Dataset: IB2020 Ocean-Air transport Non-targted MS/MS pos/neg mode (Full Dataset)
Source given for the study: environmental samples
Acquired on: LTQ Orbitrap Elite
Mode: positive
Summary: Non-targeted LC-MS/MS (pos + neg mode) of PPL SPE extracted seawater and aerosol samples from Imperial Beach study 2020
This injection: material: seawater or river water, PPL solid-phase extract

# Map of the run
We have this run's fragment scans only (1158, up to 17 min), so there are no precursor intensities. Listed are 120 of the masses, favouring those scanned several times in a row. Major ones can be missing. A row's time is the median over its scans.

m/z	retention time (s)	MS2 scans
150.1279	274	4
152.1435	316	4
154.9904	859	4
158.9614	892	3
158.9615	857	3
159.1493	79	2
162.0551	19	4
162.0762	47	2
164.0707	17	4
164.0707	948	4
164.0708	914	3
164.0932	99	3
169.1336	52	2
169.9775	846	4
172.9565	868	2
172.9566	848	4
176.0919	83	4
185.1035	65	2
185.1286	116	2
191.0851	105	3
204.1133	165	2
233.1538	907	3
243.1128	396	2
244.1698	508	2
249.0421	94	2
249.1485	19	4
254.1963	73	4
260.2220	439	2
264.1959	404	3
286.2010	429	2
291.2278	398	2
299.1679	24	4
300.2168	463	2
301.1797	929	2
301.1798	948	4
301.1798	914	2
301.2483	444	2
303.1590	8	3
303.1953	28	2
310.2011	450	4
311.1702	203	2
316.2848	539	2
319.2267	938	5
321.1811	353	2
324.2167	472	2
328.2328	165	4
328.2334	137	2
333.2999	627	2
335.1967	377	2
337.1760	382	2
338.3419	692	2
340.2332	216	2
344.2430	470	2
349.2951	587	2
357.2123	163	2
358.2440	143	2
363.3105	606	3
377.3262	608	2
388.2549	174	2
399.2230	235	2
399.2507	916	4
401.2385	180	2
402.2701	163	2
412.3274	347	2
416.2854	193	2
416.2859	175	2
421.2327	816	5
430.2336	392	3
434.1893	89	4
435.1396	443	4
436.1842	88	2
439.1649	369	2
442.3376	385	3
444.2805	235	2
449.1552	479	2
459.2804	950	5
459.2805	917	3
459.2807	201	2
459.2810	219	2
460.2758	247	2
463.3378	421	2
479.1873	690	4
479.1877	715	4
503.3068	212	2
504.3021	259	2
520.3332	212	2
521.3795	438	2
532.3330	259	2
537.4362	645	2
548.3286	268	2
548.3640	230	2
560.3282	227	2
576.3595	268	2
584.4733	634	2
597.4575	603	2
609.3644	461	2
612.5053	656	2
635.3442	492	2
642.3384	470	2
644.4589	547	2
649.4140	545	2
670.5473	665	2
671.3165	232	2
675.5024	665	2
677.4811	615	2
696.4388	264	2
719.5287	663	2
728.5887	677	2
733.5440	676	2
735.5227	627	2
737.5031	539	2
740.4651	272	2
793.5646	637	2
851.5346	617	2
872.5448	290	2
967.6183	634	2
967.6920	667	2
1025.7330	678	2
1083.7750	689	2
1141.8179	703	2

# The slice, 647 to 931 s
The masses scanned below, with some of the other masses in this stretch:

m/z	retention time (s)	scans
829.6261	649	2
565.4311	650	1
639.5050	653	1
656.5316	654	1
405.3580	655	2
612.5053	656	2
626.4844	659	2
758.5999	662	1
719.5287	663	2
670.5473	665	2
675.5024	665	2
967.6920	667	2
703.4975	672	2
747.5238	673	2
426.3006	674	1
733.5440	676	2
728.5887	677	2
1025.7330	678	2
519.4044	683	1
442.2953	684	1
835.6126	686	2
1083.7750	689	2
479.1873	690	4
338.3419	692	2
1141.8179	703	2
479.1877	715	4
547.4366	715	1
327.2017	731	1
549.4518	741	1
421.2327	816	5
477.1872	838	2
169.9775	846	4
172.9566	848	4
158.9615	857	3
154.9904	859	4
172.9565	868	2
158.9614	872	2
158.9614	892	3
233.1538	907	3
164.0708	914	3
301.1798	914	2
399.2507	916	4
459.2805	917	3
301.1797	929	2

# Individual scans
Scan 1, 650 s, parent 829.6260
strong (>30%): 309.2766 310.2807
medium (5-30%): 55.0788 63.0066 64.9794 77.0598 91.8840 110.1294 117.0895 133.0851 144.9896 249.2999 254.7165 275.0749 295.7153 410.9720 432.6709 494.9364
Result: Best ion formula, uncertain: C43H89O14+. Another ion of the same compound would help confirm this.

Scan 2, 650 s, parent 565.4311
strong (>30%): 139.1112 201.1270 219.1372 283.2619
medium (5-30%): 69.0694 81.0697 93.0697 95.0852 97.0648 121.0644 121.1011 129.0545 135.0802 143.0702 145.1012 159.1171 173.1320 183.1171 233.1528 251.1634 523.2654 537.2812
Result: C30H61O9+; most likely C30H60O9 as [M+H]+. No structure assigned. This scan alone may not settle the call. Confidence 0.84.
Candidates for C30H60O9 [M+H]+, with the chance of each:
CCCCCCCCCCCCCCCC(=O)OCCOCCOCCOCCOCCOCCOCCO, p=32%
other, p=68%
Peaks:
69.0694 C5H9+
81.0697 C6H9+
93.0697 C7H9+
95.0852 C7H11+
97.0648 C6H9O+
121.0644 C8H9O+
121.1011 C9H13+
129.0545 C6H9O3+
135.0802 C9H11O+
139.1112 C9H15O+
143.0702 C7H11O3+
145.1012 C11H13+
159.1171 C12H15+
173.1320 C13H17+
201.1270 C14H17O+
219.1372 C14H19O2+
233.1528 C15H21O2+
251.1634 C15H23O3+
283.2619 C18H35O2+

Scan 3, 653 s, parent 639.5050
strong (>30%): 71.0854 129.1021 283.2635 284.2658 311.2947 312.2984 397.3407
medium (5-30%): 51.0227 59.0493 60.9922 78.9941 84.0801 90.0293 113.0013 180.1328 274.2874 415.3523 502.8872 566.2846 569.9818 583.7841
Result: By mass alone: 129.1021 C6H13N2O+, 84.0801 C5H10N+, 71.0854 C5H11+, 59.0493 C3H7O+, 51.0227 C4H3+.

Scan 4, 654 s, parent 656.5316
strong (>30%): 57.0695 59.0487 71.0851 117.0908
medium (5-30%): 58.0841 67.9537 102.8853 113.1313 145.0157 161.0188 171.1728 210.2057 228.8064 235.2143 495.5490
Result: C34H74NO10+; most likely C34H70O10 as [M+NH4]+. No structure assigned. Confidence 0.81.
Peaks:
57.0695 C4H9+
59.0487 C3H7O+
71.0851 C5H11+
113.1313 C8H17+
117.0908 C6H13O2+
171.1728 C11H23O+

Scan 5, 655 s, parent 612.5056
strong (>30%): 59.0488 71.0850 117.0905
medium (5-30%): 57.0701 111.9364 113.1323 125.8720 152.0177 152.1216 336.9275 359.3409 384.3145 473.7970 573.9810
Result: C32H70NO9+; most likely C32H66O9 as [M+NH4]+. No structure assigned. Confidence 0.93. Likely class: Organooxygen compounds.
Candidates for C32H66O9 [M+NH4]+, with the chance of each:
CCCCCCCCOCC(C)OCC(C)OCC(C)OCC(C)OCC(C)OCC(C)OCC(C)OCC(C)O (in silico), p=11%
CCCCC(CC)COCC(C)OCC(C)OCC(C)OCC(C)OCC(C)OCC(C)OCC(C)OCC(C)O (in silico), p=5%
other, p=84%
Peaks:
57.0701 C4H9+
59.0488 C3H7O+
71.0850 C5H11+
113.1323 C8H17+
117.0905 C6H13O2+
152.0177 C3H6NO6+

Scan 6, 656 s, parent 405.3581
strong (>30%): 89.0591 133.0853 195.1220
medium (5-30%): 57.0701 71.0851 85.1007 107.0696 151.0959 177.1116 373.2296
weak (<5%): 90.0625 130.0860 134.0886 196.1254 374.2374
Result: [M+H]+ of C23H48O5; a weak lead is 2-[2-[2-(2-pentadecoxyethoxy)ethoxy]ethoxy]ethanol, CCCCCCCCCCCCCCCOCCOCCOCCOCCO or something close to it. Confidence 0.68. Likely class: Organooxygen compounds.
Peaks:
57.0701 C4H9+
71.0851 C5H11+
85.1007 C6H13+
107.0696 C4H11O3+
151.0959 C6H15O4+
195.1220 C8H19O5+

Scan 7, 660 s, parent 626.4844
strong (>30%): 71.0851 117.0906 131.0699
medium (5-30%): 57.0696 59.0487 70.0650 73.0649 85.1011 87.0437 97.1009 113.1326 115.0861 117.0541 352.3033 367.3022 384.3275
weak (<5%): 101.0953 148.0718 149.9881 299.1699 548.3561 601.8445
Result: C32H68NO10+; most likely C32H64O10 as [M+NH4]+. No structure assigned. Confidence 0.73.
Peaks:
57.0696 C4H9+
59.0487 C3H7O+
71.0851 C5H11+
73.0649 C4H9O+
85.1011 C6H13+
87.0437 C4H7O2+
97.1009 C7H13+
101.0953 C6H13O+
113.1326 C8H17+
117.0541 C5H9O3+
117.0906 C6H13O2+
131.0699 C6H11O3+
299.1699 C12H27O8+

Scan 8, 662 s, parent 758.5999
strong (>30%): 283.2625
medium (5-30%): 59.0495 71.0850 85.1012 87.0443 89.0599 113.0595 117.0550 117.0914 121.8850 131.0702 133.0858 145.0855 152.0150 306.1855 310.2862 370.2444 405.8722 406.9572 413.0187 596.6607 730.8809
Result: Best ion formula, uncertain: C39H84NO12+. Confidence 0.66.
Peaks:
59.0495 C3H7O+
71.0850 C5H11+
85.1012 C6H13+
87.0443 C4H7O2+
89.0599 C4H9O2+
113.0595 C6H9O2+
117.0550 C5H9O3+
117.0914 C6H13O2+
131.0702 C6H11O3+
133.0858 C6H13O3+
145.0855 C7H13O3+
283.2625 C18H35O2+

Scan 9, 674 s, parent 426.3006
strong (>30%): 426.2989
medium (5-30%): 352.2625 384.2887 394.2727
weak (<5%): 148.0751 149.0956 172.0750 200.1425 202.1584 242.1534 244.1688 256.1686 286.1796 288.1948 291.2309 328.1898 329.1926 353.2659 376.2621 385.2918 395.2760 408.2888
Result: C27H40NO3+; most likely C27H39NO3 as [M+H]+. No structure assigned. Confidence 0.80.
Peaks:
148.0751 C9H10NO+
172.0750 C11H10NO+
200.1425 C14H18N+
202.1584 C14H20N+
242.1534 C16H20NO+
244.1688 C16H22NO+
256.1686 C17H22NO+
286.1796 C18H24NO2+
288.1948 C18H26NO2+
291.2309 C19H31O2+
328.1898 C20H26NO3+ (loss of C7H14)
352.2625 C24H34NO+ (loss of C3H6O2)
376.2621 C26H34NO+
384.2887 C25H38NO2+ (loss of C2H2O)
394.2727 C26H36NO2+ (loss of CH4O)
408.2888 C27H38NO2+ (loss of H2O)
426.2989 precursor

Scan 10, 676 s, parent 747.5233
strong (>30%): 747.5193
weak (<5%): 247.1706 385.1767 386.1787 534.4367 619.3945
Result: Best ion formula, uncertain: C38H76NaO12+. Another ion of the same compound would help confirm this.

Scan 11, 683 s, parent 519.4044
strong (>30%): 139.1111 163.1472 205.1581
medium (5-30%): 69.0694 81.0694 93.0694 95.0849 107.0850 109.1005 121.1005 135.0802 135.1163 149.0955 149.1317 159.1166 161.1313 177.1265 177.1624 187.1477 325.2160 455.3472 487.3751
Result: Composition C32H55O5+; not identified further. Confidence 0.96.
Peaks:
69.0694 C5H9+
81.0694 C6H9+
93.0694 C7H9+
95.0849 C7H11+
107.0850 C8H11+
109.1005 C8H13+
121.1005 C9H13+
135.0802 C9H11O+
135.1163 C10H15+
139.1111 C9H15O+
149.0955 C10H13O+
149.1317 C11H17+
159.1166 C12H15+
161.1313 C12H17+
163.1472 C12H19+
177.1265 C12H17O+
177.1624 C13H21+
187.1477 C14H19+
205.1581 C14H21O+
487.3751 C31H51O4+ (loss of CH4O)

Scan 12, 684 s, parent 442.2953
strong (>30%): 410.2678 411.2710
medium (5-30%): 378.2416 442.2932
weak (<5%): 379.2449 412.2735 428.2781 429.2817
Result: Best ion formula, uncertain: C27H40NO4+. Confidence 0.54.
Peaks:
378.2416 C25H32NO2+
410.2678 C26H36NO3+ (loss of CH4O)
428.2781 C26H38NO4+ (loss of CH2)
442.2932 precursor

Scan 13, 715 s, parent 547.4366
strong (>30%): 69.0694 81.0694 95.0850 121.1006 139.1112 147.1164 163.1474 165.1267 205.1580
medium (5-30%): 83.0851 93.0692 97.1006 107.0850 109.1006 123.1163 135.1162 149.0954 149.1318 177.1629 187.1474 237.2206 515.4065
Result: C34H59O5+; most likely C34H58O5 as [M+H]+. No structure assigned. Confidence 0.77.
Peaks:
69.0694 C5H9+
81.0694 C6H9+
83.0851 C6H11+
93.0692 C7H9+
95.0850 C7H11+
97.1006 C7H13+
107.0850 C8H11+
109.1006 C8H13+
121.1006 C9H13+
123.1163 C9H15+
135.1162 C10H15+
139.1112 C9H15O+
147.1164 C11H15+
149.0954 C10H13O+
149.1318 C11H17+
163.1474 C12H19+
165.1267 C11H17O+
177.1629 C13H21+
187.1474 C14H19+
205.1580 C14H21O+
237.2206 C16H29O+
515.4065 C33H55O4+ (loss of CH4O)

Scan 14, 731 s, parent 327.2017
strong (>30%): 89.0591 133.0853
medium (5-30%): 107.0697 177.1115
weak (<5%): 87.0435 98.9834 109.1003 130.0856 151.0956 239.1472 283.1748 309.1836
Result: [M+H]+ of C14H30O8; probably heptaethylene glycol, OCCOCCOCCOCCOCCOCCOCCO or a near isomer. Confidence 0.81.
Candidates for C14H30O8 [M+H]+, with the chance of each:
heptaethylene glycol, OCCOCCOCCOCCOCCOCCOCCO, p=43%
other, p=57%
Peaks:
89.0591 C4H9O2+
107.0697 C4H11O3+
133.0853 C6H13O3+
177.1115 C8H17O4+

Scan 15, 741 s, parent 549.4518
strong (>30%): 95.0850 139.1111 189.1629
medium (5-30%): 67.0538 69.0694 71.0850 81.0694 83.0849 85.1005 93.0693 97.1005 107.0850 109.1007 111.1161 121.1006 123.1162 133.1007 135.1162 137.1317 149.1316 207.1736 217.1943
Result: Formula only (level 4): ion C34H61O5+; adduct uncertain.
Peaks:
67.0538 C5H7+
69.0694 C5H9+
71.0850 C5H11+
81.0694 C6H9+
83.0849 C6H11+
85.1005 C6H13+
93.0693 C7H9+
95.0850 C7H11+
97.1005 C7H13+
107.0850 C8H11+
109.1007 C8H13+
111.1161 C8H15+
121.1006 C9H13+
123.1162 C9H15+
133.1007 C10H13+
135.1162 C10H15+
137.1317 C10H17+
139.1111 C9H15O+
149.1316 C11H17+
189.1629 C14H21+
207.1736 C14H23O+
217.1943 C16H25+

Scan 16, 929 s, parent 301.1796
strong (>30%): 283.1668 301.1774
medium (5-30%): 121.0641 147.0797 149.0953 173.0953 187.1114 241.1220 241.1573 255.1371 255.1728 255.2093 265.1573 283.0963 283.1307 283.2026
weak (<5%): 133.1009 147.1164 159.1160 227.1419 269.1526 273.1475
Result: Composition C19H25O3+; not identified further. Confidence 0.99.
Candidates for C19H24O3 [M+H]+, with the chance of each:
CC12C=CC(=O)C=C1CCC1C2C(O)CC2(C)C(=O)CCC12, p=11%
Testolactone, CC12CCC3C(CCC4=CC(=O)C=CC43C)C1CCC(=O)O2, p=3%
other, p=86%
Peaks:
121.0641 C8H9O+
133.1009 C10H13+
147.0797 C10H11O+
147.1164 C11H15+
149.0953 C10H13O+
159.1160 C12H15+
173.0953 C12H13O+
187.1114 C13H15O+
227.1419 C16H19O+ (loss of C3H6O2)
241.1220 C16H17O2+ (loss of C3H8O)
241.1573 C17H21O+ (loss of C2H4O2)
255.1371 C17H19O2+ (loss of C2H6O)
255.1728 C18H23O+ (loss of CH2O2)
265.1573 C19H21O+ (loss of 2 H2O)
269.1526 C18H21O2+ (loss of CH4O)
273.1475 C17H21O3+ (loss of C2H4)
301.1774 precursor

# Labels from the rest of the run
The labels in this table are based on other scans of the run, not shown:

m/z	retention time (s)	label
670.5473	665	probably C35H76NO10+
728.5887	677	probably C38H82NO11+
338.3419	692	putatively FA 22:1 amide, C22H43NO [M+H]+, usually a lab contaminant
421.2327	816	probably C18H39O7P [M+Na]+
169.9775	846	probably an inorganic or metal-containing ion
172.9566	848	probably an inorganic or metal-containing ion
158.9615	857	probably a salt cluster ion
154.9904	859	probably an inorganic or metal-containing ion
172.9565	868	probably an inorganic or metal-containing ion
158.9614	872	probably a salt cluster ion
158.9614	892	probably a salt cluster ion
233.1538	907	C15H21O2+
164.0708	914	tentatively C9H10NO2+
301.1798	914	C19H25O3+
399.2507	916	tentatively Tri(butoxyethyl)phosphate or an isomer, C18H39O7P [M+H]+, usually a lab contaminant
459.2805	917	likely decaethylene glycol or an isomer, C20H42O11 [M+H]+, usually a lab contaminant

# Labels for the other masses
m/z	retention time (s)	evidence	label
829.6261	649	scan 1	tentatively C43H89O14+
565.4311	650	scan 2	probably C30H60O9 [M+H]+
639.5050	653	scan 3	unknown
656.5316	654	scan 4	probably C34H70O10 [M+NH4]+
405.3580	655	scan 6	tentatively 2-[2-[2-(2-pentadecoxyethoxy)ethoxy]ethoxy]ethanol or an isomer, C23H48O5 [M+H]+, usually a lab contaminant
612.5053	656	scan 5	probably C32H66O9 [M+NH4]+
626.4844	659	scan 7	probably C32H64O10 [M+NH4]+
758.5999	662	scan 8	tentatively C39H84NO12+
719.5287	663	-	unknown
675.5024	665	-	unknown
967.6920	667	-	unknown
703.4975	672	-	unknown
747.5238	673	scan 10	tentatively C38H76NaO12+
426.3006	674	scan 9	probably C27H39NO3 [M+H]+
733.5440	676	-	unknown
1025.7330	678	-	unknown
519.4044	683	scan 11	C32H55O5+
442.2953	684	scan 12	tentatively C27H40NO4+
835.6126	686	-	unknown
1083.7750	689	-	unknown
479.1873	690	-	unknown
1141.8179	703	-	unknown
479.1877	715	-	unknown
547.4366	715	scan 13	probably C34H58O5 [M+H]+
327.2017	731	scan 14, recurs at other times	likely heptaethylene glycol or an isomer, C14H30O8 [M+H]+, usually a lab contaminant (perhaps background, or a peak's tail)
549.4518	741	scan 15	C34H61O5+
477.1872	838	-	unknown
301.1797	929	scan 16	C19H25O3+